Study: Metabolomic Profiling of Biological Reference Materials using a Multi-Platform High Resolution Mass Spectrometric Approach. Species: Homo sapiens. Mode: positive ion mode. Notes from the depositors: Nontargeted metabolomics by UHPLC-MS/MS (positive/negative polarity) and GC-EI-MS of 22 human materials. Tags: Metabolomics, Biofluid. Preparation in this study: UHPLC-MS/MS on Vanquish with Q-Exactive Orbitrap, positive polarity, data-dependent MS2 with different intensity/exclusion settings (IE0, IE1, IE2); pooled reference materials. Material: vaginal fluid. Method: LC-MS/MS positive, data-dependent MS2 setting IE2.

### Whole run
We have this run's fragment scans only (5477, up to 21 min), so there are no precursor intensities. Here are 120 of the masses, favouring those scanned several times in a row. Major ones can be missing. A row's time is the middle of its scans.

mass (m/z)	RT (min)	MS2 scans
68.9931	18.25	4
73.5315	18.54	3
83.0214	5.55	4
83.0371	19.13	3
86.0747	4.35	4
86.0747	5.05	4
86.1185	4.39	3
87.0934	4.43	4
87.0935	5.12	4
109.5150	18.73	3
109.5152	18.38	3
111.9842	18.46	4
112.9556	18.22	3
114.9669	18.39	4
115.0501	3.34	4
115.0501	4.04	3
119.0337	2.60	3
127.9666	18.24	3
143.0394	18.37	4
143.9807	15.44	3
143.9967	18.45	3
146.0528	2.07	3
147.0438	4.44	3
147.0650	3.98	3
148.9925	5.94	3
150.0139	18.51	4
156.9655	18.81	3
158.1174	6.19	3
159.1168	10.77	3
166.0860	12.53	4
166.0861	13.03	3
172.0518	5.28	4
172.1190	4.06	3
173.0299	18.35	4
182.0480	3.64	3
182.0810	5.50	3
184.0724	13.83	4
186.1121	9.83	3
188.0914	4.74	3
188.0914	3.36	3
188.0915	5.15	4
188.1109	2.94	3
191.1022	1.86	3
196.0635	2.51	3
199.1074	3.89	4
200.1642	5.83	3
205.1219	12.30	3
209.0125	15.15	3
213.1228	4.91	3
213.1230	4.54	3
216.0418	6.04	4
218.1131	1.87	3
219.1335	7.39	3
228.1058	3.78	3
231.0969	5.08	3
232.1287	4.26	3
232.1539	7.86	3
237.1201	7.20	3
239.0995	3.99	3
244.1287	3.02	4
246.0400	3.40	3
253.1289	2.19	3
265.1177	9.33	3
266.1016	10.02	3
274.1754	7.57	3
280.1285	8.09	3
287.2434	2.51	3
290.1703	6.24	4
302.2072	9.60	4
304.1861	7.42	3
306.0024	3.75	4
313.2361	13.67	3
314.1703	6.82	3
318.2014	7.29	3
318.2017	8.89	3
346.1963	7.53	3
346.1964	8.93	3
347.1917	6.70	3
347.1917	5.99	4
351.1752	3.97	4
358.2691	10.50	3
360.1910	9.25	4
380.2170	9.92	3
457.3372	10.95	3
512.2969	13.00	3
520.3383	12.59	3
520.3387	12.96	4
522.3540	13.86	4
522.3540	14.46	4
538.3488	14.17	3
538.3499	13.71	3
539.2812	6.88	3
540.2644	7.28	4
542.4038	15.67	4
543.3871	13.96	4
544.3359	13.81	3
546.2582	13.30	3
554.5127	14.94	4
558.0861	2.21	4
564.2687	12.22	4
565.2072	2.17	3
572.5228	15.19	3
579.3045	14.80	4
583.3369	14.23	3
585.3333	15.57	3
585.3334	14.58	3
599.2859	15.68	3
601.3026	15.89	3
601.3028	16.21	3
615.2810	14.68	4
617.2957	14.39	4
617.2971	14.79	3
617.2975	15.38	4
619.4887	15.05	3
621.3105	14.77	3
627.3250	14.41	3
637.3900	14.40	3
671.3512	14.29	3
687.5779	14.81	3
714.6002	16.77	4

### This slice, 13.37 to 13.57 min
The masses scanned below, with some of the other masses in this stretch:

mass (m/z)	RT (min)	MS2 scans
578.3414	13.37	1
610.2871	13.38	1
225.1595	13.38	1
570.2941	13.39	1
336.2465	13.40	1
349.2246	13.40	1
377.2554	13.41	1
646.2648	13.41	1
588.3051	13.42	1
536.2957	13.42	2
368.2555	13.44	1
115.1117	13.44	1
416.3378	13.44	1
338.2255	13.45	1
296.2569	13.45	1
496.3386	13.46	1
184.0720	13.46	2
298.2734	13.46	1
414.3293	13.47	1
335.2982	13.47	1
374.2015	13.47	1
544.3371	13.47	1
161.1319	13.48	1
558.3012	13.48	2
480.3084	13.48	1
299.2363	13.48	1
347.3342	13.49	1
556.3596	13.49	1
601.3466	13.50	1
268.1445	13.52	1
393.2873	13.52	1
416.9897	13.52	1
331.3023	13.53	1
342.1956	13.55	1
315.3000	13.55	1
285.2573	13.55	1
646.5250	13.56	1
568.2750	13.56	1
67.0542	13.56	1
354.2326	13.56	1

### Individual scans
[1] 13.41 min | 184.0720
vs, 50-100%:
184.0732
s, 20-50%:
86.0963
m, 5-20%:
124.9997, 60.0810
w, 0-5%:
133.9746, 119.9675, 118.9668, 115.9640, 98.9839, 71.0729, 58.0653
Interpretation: Best structure, with high confidence: Phosphocholine, C[N+](C)(C)CCOP(=O)([O-])O (C5H15NO4P, [M]+). (p = 0.96).
Chance of each structure for C5H14NO4P [M]+: Phosphocholine, C[N+](C)(C)CCOP(=O)([O-])O 0.96 | something else 0.04
Peak formulas, by exact mass: 184.0732 precursor | 124.9997 C2H6O4P+ | 86.0963 C5H12N+ | 60.0810 C3H10N+ protonated trimethylamine

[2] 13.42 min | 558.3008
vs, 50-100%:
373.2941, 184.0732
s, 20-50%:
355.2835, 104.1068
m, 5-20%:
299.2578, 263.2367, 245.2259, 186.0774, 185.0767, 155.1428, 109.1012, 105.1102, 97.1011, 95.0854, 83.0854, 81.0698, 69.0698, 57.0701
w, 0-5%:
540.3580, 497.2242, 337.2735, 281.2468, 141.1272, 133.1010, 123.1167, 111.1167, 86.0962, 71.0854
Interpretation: Low-mass fragments fit 155.1428 C10H19O+, 109.1012 C8H13+, 104.1068 C5H14NO+, 97.1011 C7H13+, 95.0854 C7H11+, 83.0854 C6H11+, 81.0698 C6H9+, 69.0698 C5H9+, 57.0701 C4H9+. Commonly read as 104.1068 (choline), though other structures fit. Candidate ion formulas, none certain: C26H44N3O10+, score 0.26. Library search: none.

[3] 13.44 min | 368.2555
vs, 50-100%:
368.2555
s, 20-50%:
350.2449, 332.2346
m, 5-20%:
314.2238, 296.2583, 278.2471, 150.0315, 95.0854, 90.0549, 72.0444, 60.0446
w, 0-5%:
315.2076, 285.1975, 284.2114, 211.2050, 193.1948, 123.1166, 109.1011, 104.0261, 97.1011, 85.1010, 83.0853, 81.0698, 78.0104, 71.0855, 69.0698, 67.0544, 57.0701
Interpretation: Losses from the precursor: H2O to 350.2449, 2 H2O to 332.2346, 3 H2O to 314.2238. Low-mass fragments fit 123.1166 C9H15+, 109.1011 C8H13+, 97.1011 C7H13+, 95.0854 C7H11+, 90.0549 C3H8NO2+, 85.1010 C6H13+, 83.0853 C6H11+, 81.0698 C6H9+, 72.0444 C3H6NO+, 71.0855 C5H11+, 69.0698 C5H9+, 67.0544 C5H7+, 60.0446 C2H6NO+, 57.0701 C4H9+. Candidate ion formulas, none certain: C17H39NO5P+, score 0.21; C22H35NNaO2+, score 0.11. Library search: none.

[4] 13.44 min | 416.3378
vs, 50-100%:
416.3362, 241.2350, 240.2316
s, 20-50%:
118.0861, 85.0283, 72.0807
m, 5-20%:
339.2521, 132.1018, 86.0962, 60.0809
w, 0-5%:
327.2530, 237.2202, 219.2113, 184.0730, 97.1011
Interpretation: Level 3: CAR 16:0;O | C23H45NO5 | [M+H]+. The places of the oxygens and of any double bond are not determined.
Peak formulas, by exact mass: 416.3362 precursor | 339.2521 C20H35O4+ | 240.2316 C15H30NO+ | 132.1018 C6H14NO2+ | 118.0861 C5H12NO2+ | 86.0962 C5H12N+ | 85.0283 C4H5O2+ | 72.0807 C4H10N+ | 60.0809 C3H10N+

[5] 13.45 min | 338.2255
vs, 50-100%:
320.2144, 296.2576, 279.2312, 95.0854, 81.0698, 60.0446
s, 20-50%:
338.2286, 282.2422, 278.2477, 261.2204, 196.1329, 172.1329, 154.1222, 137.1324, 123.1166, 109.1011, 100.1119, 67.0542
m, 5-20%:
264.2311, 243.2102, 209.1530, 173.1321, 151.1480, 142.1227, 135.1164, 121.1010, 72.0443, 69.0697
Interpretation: Losses from the precursor: H2O to 320.2144. Low-mass fragments fit 173.1321 C13H17+, 154.1222 C9H16NO+, 151.1480 C11H19+, 142.1227 C8H16NO+, 137.1324 C10H17+, 135.1164 C10H15+, 123.1166 C9H15+, 121.1010 C9H13+, 109.1011 C8H13+, 100.1119 C6H14N+, 95.0854 C7H11+, 81.0698 C6H9+, 72.0443 C3H6NO+, 69.0697 C5H9+, 67.0542 C5H7+, 60.0446 C2H6NO+. No formula scored well. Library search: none.

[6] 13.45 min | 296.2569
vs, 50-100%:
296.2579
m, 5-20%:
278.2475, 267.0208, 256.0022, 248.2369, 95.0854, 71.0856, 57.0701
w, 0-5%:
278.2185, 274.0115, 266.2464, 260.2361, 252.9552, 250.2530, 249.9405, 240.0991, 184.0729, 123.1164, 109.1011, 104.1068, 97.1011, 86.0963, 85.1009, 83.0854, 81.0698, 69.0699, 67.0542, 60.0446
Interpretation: Tentative composition C18H34NO2+. (p = 0.68).
Peak formulas, by exact mass: 296.2579 precursor | 278.2475 C18H32NO+ | 260.2361 C18H30N+ | 250.2530 C17H32N+ | 248.2369 C17H30N+ | 123.1164 C9H15+ | 109.1011 C8H13+ | 104.1068 C5H14NO+ | 97.1011 C7H13+ | 95.0854 C7H11+ | 86.0963 C5H12N+ | 85.1009 C6H13+ | 83.0854 C6H11+ | 81.0698 C6H9+ | 71.0856 C5H11+ | 69.0699 C5H9+ | 67.0542 C5H7+ | 60.0446 C2H6NO+ | 57.0701 C4H9+

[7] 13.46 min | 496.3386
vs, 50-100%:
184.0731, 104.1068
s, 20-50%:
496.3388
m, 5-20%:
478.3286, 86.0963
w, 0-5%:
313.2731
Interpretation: lysophosphatidylcholine; LPC 16:0; C24H50NO7P; [M+H]+.
Peak formulas, by exact mass: 496.3388 precursor | 478.3286 C24H49NO6P+ | 184.0731 C5H15NO4P+ | 104.1068 C5H14NO+ | 86.0963 C5H12N+

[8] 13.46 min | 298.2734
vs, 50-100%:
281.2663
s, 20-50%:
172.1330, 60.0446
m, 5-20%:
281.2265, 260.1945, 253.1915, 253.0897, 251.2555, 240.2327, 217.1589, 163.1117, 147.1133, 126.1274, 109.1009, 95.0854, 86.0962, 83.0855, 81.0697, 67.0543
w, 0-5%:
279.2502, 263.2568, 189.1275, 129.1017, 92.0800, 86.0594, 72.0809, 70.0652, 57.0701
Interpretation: Likely formula C18H35NO2 ([M+H]+, ion C18H36NO2+). Much of the strong signal is not assigned to this ion.

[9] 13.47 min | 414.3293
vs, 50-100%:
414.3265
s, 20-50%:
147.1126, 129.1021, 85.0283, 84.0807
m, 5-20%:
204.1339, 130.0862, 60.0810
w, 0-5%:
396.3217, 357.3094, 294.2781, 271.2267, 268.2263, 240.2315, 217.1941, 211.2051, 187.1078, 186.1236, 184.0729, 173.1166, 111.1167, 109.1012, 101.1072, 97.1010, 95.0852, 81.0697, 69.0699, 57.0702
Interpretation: Low-mass fragments fit 147.1126 C6H15N2O2+, 130.0862 C6H12NO2+, 129.1021 C6H13N2O+, 109.1012 C8H13+, 101.1072 C5H13N2+, 97.1010 C7H13+, 95.0852 C7H11+, 85.0283 C4H5O2+, 84.0807 C5H10N+, 69.0699 C5H9+, 60.0810 C3H10N+. Commonly read as 85.0283 (the acylcarnitine marker), 84.0807 (lysine or pipecolate immonium), though other structures fit. No formula scored well. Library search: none.

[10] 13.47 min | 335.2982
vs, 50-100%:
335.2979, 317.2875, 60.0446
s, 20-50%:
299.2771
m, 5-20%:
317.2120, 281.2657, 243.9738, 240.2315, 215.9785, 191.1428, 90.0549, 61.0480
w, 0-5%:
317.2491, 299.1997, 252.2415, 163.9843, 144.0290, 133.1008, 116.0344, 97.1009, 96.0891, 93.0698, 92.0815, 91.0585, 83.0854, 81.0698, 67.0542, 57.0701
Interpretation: Losses from the precursor: H2O to 317.2875, 2 H2O to 299.2771, 3 H2O to 281.2657. Low-mass fragments fit 116.0344 C4H6NO3+, 97.1009 C7H13+, 90.0549 C3H8NO2+, 81.0698 C6H9+, 60.0446 C2H6NO+. No formula scored well. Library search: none.

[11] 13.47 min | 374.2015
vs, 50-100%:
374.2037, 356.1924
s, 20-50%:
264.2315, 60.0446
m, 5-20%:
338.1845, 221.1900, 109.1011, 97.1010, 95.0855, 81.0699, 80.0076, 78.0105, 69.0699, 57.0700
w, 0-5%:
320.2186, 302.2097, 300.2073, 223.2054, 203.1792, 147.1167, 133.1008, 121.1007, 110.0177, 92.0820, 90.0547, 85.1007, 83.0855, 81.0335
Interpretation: Losses from the precursor: H2O to 356.1924. Low-mass fragments fit 147.1167 C11H15+, 133.1008 C10H13+, 121.1007 C9H13+, 109.1011 C8H13+, 97.1010 C7H13+, 95.0855 C7H11+, 83.0855 C6H11+, 81.0699 C6H9+, 81.0335 C5H5O+, 69.0699 C5H9+, 60.0446 C2H6NO+, 57.0700 C4H9+. No formula scored well. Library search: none.

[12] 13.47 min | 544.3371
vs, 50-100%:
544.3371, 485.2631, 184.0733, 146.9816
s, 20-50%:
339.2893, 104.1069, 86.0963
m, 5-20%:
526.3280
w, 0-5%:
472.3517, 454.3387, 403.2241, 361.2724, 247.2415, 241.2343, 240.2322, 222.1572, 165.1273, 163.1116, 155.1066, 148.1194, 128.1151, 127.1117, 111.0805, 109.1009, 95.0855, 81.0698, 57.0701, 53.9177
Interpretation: Tentative composition C26H52NNaO7P+. (p = 0.81).
Peak formulas, by exact mass: 544.3371 precursor | 526.3280 C26H50NNaO6P+ | 485.2631 C23H43NaO7P+ | 361.2724 C23H37O3+ | 339.2893 C21H39O3+ | 240.2322 C15H30NO+ | 146.9816 C2H5NaO4P+ | 104.1069 C5H14NO+ | 86.0963 C5H12N+

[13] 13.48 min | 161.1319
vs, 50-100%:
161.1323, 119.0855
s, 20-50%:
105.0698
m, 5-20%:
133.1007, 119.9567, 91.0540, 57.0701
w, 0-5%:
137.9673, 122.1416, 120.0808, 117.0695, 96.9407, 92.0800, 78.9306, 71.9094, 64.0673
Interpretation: The ion is C12H17+. (p = 1.00). Class: Benzene and substituted derivatives.
Chance of each structure: 1-[4-(2-methylpropyl)phenyl]ethan-1-ol, CC(C)Cc1ccc(C(C)O)cc1 as [M+H-H2O]+ 0.37 | 1-ethenyl-4-(2-methylpropyl)benzene, C=Cc1ccc(CC(C)C)cc1 as [M+H]+ 0.03 | something else 0.60
Peak formulas, by exact mass: 161.1323 precursor | 133.1007 C10H13+ | 119.0855 C9H11+ | 105.0698 C8H9+ | 91.0540 C7H7+ | 57.0701 C4H9+

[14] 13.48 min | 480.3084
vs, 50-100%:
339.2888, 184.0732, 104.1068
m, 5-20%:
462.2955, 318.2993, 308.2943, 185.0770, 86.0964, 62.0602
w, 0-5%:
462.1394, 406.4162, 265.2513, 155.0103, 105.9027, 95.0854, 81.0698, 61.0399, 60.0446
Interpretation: The ion is C23H47NO7P+. (p = 1.00). Class: Glycerophospholipids.
Peak formulas, by exact mass: 339.2888 C21H39O3+ | 318.2993 C18H40NO3+ | 308.2943 C20H38NO+ | 184.0732 C5H15NO4P+ | 155.0103 C3H8O5P+ | 104.1068 C5H14NO+ | 86.0964 C5H12N+ | 62.0602 C2H8NO+

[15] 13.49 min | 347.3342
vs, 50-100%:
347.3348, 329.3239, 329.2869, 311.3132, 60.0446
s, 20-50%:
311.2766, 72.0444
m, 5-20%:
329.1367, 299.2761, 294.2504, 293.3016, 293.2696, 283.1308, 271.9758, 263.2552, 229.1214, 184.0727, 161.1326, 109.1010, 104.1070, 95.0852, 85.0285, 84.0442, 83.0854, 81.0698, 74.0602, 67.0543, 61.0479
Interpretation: Losses from the precursor: H2O to 329.3239, 2 H2O to 311.3132. Low-mass fragments fit 109.1010 C8H13+, 104.1070 C5H14NO+, 95.0852 C7H11+, 85.0285 C4H5O2+, 84.0442 C4H6NO+, 83.0854 C6H11+, 81.0698 C6H9+, 74.0602 C3H8NO+, 72.0444 C3H6NO+, 67.0543 C5H7+, 60.0446 C2H6NO+. No formula scored well. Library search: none.

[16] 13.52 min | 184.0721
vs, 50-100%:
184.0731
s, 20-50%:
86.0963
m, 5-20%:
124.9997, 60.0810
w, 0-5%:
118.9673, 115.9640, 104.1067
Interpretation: The ion is C5H15NO4P+. Possibly formed in the source. (p = 1.00).
Peak formulas, by exact mass: 184.0731 precursor | 124.9997 C2H6O4P+ | 86.0963 C5H12N+ | 60.0810 C3H10N+

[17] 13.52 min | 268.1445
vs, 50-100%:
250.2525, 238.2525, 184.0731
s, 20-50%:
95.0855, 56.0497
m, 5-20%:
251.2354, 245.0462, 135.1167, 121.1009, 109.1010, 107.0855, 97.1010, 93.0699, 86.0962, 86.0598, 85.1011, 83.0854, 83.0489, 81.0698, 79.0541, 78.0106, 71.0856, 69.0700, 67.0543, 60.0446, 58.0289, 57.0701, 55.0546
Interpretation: Low-mass fragments fit 135.1167 C10H15+, 121.1009 C9H13+, 109.1010 C8H13+, 107.0855 C8H11+, 97.1010 C7H13+, 95.0855 C7H11+, 93.0699 C7H9+, 86.0962 C5H12N+, 86.0598 C4H8NO+, 85.1011 C6H13+, 83.0854 C6H11+, 83.0489 C5H7O+, 81.0698 C6H9+, 79.0541 C6H7+, 71.0856 C5H11+, 69.0700 C5H9+, 67.0543 C5H7+, 60.0446 C2H6NO+, 58.0289 C2H4NO+, 57.0701 C4H9+, 56.0497 C3H6N+, 55.0546 C4H7+. No formula scored well. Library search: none.

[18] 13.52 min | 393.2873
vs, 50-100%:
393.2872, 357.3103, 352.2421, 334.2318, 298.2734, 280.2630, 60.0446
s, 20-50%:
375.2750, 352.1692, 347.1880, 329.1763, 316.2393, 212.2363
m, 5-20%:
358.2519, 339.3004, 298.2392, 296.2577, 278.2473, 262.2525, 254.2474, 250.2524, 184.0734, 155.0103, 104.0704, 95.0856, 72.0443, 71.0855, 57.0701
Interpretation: Losses from the precursor: HCl to 357.3103. Low-mass fragments fit 104.0704 C4H10NO2+, 95.0856 C7H11+, 72.0443 C3H6NO+, 71.0855 C5H11+, 60.0446 C2H6NO+, 57.0701 C4H9+. No formula scored well. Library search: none.

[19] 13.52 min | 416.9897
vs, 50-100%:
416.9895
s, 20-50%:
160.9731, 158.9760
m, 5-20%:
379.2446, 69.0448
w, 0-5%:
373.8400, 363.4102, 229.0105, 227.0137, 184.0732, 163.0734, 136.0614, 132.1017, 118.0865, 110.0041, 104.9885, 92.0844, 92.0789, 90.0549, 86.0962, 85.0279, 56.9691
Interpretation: Low-mass fragments fit 132.1017 C6H14NO2+, 86.0962 C5H12N+, 69.0448 C3H5N2+. No formula scored well. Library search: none.

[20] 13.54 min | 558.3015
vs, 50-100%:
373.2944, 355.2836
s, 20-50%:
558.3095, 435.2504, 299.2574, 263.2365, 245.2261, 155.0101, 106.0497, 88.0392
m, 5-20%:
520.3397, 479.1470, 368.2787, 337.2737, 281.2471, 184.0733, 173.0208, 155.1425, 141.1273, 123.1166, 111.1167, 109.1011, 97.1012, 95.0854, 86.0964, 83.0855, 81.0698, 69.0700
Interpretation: Low-mass fragments fit 155.1425 C10H19O+, 141.1273 C9H17O+, 123.1166 C9H15+, 111.1167 C8H15+, 109.1011 C8H13+, 106.0497 C3H8NO3+, 97.1012 C7H13+, 95.0854 C7H11+, 88.0392 C3H6NO2+, 86.0964 C5H12N+, 83.0855 C6H11+, 81.0698 C6H9+, 69.0700 C5H9+. Candidate ion formulas, none certain: C24H49NO11P+, score 0.16. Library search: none.

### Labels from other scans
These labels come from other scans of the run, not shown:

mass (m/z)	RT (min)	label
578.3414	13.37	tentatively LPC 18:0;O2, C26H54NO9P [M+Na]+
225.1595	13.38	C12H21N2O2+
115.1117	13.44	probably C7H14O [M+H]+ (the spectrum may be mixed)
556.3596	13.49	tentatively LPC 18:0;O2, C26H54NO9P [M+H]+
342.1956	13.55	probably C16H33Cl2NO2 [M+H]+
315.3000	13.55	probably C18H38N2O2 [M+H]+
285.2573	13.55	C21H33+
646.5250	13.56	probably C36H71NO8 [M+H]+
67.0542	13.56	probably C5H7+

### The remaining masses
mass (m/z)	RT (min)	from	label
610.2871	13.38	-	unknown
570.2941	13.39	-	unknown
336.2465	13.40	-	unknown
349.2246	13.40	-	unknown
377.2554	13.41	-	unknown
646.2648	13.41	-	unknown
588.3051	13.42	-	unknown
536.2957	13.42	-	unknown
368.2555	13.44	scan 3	unknown
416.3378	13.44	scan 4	CAR 16:0;O, C23H45NO5 [M+H]+
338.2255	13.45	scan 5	unknown
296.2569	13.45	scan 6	tentatively C18H34NO2+
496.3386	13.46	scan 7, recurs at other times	LPC 16:0, C24H50NO7P [M+H]+ (perhaps background, or a peak's tail)
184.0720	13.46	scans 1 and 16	Phosphocholine, C5H15NO4P [M]+
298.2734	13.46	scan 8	probably C18H35NO2 [M+H]+ (the spectrum may be mixed)
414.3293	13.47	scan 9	unknown
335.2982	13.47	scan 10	unknown
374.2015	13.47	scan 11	unknown
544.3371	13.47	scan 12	tentatively C26H52NNaO7P+
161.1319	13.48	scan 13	C12H17+
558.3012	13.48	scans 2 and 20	unknown
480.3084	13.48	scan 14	C23H47NO7P+
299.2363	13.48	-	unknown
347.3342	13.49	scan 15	unknown
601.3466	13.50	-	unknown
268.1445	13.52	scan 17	unknown
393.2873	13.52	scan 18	unknown
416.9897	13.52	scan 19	unknown
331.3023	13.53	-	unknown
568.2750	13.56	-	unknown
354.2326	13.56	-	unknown